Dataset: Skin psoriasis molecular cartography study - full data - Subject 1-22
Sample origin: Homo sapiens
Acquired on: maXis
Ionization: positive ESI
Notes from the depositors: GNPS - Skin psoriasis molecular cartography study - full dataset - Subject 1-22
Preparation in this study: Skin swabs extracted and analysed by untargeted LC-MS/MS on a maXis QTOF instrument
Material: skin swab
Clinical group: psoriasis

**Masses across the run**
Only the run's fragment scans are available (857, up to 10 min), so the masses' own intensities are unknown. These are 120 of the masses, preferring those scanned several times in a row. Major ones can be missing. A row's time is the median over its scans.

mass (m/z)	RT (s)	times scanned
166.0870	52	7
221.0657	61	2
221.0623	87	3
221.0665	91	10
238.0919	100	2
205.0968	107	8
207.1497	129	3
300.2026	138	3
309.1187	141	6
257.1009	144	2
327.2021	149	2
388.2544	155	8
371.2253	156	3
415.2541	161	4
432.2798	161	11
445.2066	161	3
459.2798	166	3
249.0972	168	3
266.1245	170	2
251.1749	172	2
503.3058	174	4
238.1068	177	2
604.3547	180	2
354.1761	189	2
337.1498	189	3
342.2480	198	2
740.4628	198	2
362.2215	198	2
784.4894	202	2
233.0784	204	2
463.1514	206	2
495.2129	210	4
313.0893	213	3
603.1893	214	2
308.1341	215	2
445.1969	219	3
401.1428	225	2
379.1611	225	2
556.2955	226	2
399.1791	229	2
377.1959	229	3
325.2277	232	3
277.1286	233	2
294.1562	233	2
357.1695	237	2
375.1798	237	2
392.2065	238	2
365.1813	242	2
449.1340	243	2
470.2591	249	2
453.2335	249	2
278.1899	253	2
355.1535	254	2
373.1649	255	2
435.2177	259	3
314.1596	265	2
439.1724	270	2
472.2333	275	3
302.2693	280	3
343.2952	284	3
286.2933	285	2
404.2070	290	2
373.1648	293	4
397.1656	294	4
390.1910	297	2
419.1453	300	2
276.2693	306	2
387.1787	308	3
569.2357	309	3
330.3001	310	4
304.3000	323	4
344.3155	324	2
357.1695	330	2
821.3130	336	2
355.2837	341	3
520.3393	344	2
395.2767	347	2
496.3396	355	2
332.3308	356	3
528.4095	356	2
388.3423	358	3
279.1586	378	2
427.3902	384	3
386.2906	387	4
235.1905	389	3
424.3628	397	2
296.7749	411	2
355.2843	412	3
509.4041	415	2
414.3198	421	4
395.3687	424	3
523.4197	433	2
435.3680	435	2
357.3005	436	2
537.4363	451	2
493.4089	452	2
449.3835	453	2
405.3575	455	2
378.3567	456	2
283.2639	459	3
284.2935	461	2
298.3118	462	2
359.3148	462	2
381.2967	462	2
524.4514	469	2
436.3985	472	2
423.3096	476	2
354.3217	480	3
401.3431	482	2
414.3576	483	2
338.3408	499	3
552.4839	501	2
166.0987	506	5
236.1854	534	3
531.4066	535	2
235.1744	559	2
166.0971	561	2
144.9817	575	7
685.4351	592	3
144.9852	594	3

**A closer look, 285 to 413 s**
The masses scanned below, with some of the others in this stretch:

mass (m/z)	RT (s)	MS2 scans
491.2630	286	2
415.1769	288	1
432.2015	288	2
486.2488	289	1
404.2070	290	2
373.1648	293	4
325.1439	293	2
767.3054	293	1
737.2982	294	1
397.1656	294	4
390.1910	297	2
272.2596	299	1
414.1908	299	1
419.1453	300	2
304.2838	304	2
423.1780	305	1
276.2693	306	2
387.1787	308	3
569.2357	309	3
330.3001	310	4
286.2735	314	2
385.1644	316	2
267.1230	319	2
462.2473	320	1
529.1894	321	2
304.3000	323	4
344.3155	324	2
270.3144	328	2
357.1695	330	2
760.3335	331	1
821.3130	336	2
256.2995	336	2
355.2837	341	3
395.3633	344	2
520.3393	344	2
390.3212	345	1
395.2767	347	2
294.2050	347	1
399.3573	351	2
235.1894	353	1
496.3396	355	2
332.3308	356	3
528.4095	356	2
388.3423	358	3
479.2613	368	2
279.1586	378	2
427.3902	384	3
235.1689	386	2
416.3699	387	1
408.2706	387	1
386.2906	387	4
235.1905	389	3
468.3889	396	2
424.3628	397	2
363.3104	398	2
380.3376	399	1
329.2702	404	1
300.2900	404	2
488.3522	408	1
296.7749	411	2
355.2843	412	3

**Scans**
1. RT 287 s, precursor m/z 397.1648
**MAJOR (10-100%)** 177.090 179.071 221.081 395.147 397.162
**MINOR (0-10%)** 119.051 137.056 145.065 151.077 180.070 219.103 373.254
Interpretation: Ion formula probably C23H25O6+. This ion alone may not settle the call. (p = 0.67)

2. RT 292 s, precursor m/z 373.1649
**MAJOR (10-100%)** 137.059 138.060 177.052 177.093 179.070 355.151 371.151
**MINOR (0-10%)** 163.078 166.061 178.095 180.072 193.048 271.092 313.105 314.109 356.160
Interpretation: [M+H]+ of C21H24O6; a weak lead is Tetrahydrocurcumin, COc1cc(CCC(=O)CC(=O)CCc2ccc(O)c(OC)c2)ccc1O or something close to it. This ion alone may not settle the call. (p = 0.51)

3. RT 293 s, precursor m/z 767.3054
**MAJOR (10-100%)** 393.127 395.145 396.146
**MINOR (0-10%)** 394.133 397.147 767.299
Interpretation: Appears at about the same time as scan 2, and together they fit one molecule, C21H24O6, as [M+H]+ there and [2M+Na]+ here. [2M+Na]+ of C21H24O6; probably Tetrahydrocurcumin, COc1cc(CCC(=O)CC(=O)CCc2ccc(O)c(OC)c2)ccc1O or a near isomer. This ion alone may not settle the call. (p = 0.72)

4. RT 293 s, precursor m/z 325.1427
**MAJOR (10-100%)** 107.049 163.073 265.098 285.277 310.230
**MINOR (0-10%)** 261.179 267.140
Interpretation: Tentative formulas, best first: C12H25N2O6S+, score 0.13.

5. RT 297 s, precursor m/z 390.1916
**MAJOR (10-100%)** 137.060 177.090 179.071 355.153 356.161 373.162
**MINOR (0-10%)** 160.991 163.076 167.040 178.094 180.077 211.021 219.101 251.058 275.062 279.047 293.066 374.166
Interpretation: Comes out with scan 3, and together they fit one molecule, C21H24O6, as [2M+Na]+ there and [M+NH4]+ here. Neutral losses: H2O + NH3 to 355.153. Tentatively Tetrahydrocurcumin, COc1cc(CCC(=O)CC(=O)CCc2ccc(O)c(OC)c2)ccc1O (C21H24O6, [M+NH4]+). (p = 0.63). Class: Diarylheptanoids.
Chance of each structure for C21H24O6 [M+NH4]+:
- Tetrahydrocurcumin, COc1cc(CCC(=O)CC(=O)CCc2ccc(O)c(OC)c2)ccc1O, p=0.63
- COc1ccc(CCC(=O)CC(=O)CCc2ccc(O)c(OC)c2)cc1O, p=0.13
- 1,7-bis(3-hydroxy-4-methoxyphenyl)heptane-3,5-dione, COc1ccc(CCC(=O)CC(=O)CCc2ccc(OC)c(O)c2)cc1O, p=0.09
- COc1cc(CCC(=O)CC(=O)CCc2ccc(O)c(CO)c2)ccc1O, p=0.03
- something else, p=0.12

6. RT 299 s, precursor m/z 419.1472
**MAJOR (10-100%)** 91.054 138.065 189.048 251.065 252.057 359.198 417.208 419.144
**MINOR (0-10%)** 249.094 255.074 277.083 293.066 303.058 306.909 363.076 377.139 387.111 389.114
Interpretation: Neutral losses: C2H2O to 377.139. Ion formula probably C23H24NaO6+. This ion alone may not settle the call.

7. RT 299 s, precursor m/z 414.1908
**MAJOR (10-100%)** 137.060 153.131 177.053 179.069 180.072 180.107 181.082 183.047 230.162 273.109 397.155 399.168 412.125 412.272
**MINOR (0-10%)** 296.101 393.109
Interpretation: Ion formula probably C23H28NO6+.

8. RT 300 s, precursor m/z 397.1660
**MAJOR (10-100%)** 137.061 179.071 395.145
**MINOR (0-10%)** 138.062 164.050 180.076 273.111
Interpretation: Ion formula probably C23H25O6+. This ion alone may not settle the call.

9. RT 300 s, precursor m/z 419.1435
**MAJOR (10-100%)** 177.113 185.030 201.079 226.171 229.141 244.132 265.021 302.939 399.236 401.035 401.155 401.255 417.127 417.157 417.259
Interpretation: Tentative formulas, best first: C20H23N2O8+, score 0.09.

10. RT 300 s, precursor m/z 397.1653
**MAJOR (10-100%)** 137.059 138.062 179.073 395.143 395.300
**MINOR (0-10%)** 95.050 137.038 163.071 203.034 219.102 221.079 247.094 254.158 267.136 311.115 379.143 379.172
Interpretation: Ion formula probably C23H25O6+. This ion alone may not settle the call. Much of the strong signal is not assigned to this ion.

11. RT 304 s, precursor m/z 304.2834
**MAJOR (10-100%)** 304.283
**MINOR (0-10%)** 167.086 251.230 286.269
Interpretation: Ion formula probably C17H38NO3+. A better scan would help confirm this.

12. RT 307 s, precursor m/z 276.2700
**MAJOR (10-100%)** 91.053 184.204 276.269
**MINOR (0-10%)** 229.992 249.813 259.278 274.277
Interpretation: The ion is C19H34N+. A better scan would help confirm this.

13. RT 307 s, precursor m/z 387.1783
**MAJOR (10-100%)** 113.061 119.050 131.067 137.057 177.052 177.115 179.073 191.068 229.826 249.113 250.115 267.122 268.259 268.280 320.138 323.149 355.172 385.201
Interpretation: Ion formula probably C22H27O6+. A better scan would help confirm this. (p = 0.81).
Chance of each structure for C22H26O6 [M+H]+:
- Cc1ccc(C2OCC(C(O)C(O)C3COC(c4ccc(C)cc4)O3)O2)cc1, p=0.28
- something else, p=0.72

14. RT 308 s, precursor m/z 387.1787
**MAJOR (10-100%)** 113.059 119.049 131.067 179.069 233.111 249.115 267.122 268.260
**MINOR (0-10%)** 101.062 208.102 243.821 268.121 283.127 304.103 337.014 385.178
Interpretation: Ion formula probably C22H27O6+. A better scan would help confirm this. (p = 0.81).
Chance of each structure for C22H26O6 [M+H]+:
- Cc1ccc(C2OCC(C(O)C(O)C3COC(c4ccc(C)cc4)O3)O2)cc1, p=0.28
- something else, p=0.72

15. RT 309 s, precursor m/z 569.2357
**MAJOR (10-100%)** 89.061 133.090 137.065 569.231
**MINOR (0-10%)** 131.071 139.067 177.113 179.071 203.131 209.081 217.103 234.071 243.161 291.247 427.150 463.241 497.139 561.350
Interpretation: By mass alone: 131.071 C6H11O3+, 89.061 C4H9O2+. Possible markers: 89.061 (polyethylene glycol unit).

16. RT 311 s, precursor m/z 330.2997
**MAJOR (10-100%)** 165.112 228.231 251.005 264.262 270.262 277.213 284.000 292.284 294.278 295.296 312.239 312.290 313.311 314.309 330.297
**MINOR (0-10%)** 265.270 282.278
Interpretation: Neutral losses: H2O to 312.290, 2 H2O to 294.278. Peaks explained: 312.290 C19H38NO2+, 294.278 C19H36NO+, 282.278 C18H36NO+, 228.231 C14H30NO+. The ion is C19H40NO3+.

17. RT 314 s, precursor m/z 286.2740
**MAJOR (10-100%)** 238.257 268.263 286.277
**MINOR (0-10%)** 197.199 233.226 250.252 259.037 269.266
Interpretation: Neutral losses: H2O to 268.263. C17H36NO2+; most likely C17H35NO2 as [M+H]+. No structure assigned. A better scan would help confirm this. (p = 0.90)

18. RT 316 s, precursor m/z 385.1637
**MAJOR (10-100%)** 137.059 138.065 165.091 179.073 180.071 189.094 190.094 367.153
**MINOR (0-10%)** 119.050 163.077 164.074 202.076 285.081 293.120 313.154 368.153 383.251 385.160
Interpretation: Neutral losses: H2O to 367.153. Ion formula probably C22H25O6+. A better scan would help confirm this. Much of the strong signal is not assigned to this ion.

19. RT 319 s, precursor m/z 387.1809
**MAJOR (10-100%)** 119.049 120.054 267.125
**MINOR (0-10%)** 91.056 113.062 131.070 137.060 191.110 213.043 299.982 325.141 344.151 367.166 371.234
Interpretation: Ion formula probably C22H27O6+. A better scan would help confirm this. (p = 0.80).
Chance of each structure for C22H26O6 [M+H]+:
- Cc1ccc(C2OCC(C(O)C(O)C3COC(c4ccc(C)cc4)O3)O2)cc1, p=0.27
- O=C(Cc1ccccc1)c1ccc2c(c1)OCCOCCOCCOCCO2, p=0.05
- something else, p=0.68

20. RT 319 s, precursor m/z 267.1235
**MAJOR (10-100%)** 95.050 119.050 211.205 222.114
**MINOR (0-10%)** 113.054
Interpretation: Ion formula probably C14H19O5+. A better scan would help confirm this. (p = 0.74)

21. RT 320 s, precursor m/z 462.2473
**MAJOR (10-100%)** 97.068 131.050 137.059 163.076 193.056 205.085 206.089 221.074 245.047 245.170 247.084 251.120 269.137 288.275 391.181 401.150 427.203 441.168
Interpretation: Fragments: 269.137 C14H21O5+, 205.085 C12H13O3+, 163.076 C10H11O2+, 137.059 C8H9O2+, 131.050 C9H7O+. Ion formula probably C25H36NO7+. (p = 0.53)

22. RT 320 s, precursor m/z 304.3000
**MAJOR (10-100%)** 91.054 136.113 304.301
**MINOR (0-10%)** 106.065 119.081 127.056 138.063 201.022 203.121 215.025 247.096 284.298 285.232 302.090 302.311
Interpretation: Ion formula probably C21H38N+.

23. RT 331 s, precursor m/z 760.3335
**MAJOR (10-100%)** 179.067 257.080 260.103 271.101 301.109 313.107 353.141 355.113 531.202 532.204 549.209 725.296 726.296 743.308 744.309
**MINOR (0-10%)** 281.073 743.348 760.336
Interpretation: Neutral losses: NH3 to 743.308, H2O + NH3 to 725.296.

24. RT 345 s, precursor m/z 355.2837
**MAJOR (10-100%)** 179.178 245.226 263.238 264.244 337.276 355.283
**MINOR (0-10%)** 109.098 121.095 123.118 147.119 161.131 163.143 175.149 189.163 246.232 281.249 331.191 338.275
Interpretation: Assigned ions: 263.238 C18H31O+, 245.226 C18H29+. The ion is C21H39O4+. (p = 1.00)

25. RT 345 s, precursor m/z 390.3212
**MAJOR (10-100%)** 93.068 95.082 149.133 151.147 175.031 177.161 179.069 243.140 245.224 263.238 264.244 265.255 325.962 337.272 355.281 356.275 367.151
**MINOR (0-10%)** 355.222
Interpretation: Ion formula probably C21H44NO5+. A better scan would help confirm this.

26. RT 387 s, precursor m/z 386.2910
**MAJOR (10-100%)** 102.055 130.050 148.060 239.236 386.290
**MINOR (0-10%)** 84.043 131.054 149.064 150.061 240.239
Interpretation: Fragment formulas: 148.060 C5H10NO4+, 130.050 C5H8NO3+. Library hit: CCCCCCCCCCCCCCCC(=O)NC(CCC(=O)O)C(=O)O; C21H39NO5; [M+H]+. Branching and double-bond position are not determined by this spectrum.

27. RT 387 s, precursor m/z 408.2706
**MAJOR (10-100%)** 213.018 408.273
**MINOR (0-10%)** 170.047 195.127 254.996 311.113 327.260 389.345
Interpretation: Appears at about the same time as scan 26, and the two masses fit one molecule, C21H39NO5, as [M+H]+ there and [M+Na]+ here. That would make the ion C21H39NNaO5+.

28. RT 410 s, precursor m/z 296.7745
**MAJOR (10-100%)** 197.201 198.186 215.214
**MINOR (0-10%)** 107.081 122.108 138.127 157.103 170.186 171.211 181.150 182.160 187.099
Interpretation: Unknown.

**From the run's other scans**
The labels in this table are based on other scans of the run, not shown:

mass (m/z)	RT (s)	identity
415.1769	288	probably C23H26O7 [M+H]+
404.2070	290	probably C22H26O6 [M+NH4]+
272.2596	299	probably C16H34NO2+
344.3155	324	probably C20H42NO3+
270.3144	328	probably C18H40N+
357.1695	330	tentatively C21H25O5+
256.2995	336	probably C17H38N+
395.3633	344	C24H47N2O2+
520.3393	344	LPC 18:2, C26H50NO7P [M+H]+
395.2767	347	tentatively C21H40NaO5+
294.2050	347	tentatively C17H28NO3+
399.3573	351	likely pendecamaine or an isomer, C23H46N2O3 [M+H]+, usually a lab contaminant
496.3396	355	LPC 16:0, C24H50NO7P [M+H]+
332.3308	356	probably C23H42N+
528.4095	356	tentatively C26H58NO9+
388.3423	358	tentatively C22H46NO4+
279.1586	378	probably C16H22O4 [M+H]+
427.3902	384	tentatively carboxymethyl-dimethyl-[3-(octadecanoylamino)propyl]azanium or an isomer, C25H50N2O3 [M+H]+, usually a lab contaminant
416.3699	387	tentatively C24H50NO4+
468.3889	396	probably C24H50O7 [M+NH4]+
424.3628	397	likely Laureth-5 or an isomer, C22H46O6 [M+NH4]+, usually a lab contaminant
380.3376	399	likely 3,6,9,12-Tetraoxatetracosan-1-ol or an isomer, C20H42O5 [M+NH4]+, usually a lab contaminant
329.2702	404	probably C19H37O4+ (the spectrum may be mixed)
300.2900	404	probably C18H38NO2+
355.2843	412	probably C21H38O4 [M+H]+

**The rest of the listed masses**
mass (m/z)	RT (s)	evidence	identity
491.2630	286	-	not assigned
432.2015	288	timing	probably [M+NH4]+ of the molecule that gives 415.1769 (C23H26O7)
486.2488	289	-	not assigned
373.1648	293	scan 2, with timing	probably [M+H]+ of the molecule that gives 767.3054 (likely Tetrahydrocurcumin or an isomer)
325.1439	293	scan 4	not assigned
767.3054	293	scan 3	likely Tetrahydrocurcumin or an isomer, C21H24O6 [2M+Na]+
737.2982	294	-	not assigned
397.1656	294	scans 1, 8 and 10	tentatively C23H25O6+
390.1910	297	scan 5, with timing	probably [M+NH4]+ of the molecule that gives 767.3054 (likely Tetrahydrocurcumin or an isomer)
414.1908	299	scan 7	tentatively C23H28NO6+
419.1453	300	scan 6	tentatively C23H24NaO6+
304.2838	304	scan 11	tentatively C17H38NO3+
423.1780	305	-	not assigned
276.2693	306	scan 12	probably C19H34N+
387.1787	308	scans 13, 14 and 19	tentatively C22H27O6+
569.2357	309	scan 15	not assigned
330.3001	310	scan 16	probably C19H40NO3+
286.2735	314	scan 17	probably C17H35NO2 [M+H]+
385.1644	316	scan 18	tentatively C22H25O6+ (the spectrum may be mixed)
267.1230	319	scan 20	tentatively C14H19O5+
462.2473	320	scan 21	tentatively C25H36NO7+
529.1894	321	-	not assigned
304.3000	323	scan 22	tentatively C21H38N+
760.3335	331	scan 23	not assigned
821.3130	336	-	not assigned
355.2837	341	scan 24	C21H39O4+
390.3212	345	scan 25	tentatively C21H44NO5+
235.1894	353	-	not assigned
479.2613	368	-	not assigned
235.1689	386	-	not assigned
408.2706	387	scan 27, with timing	probably [M+Na]+ of the molecule that gives 386.2906 (putatively CCCCCCCCCCCCCCCC(=O)NC(CCC(=O)O)C(=O)O or an isomer)
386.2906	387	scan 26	putatively CCCCCCCCCCCCCCCC(=O)NC(CCC(=O)O)C(=O)O or an isomer, C21H39NO5 [M+H]+
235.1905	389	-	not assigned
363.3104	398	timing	probably [M+H]+ of the molecule that gives 380.3376 (likely 3,6,9,12-Tetraoxatetracosan-1-ol or an isomer), usually a lab contaminant
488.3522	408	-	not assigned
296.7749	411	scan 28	not assigned

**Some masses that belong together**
- At 288 s, 2 masses probably come from one molecule, C23H26O7: 415.1769 [M+H]+ and 432.2015 [M+NH4]+.
- At 293 s, 3 masses probably come from one molecule, likely Tetrahydrocurcumin or an isomer (C21H24O6): 767.3054 [2M+Na]+, 373.1648 [M+H]+ and 390.1910 [M+NH4]+.
- At 387 s, 2 masses probably come from one molecule, putatively CCCCCCCCCCCCCCCC(=O)NC(CCC(=O)O)C(=O)O or an isomer (C21H39NO5): 386.2906 [M+H]+ and 408.2706 [M+Na]+.
- At 399 s, 2 masses probably come from one molecule, likely 3,6,9,12-Tetraoxatetracosan-1-ol or an isomer (C20H42O5), usually a lab contaminant: 380.3376 [M+NH4]+ and 363.3104 [M+H]+.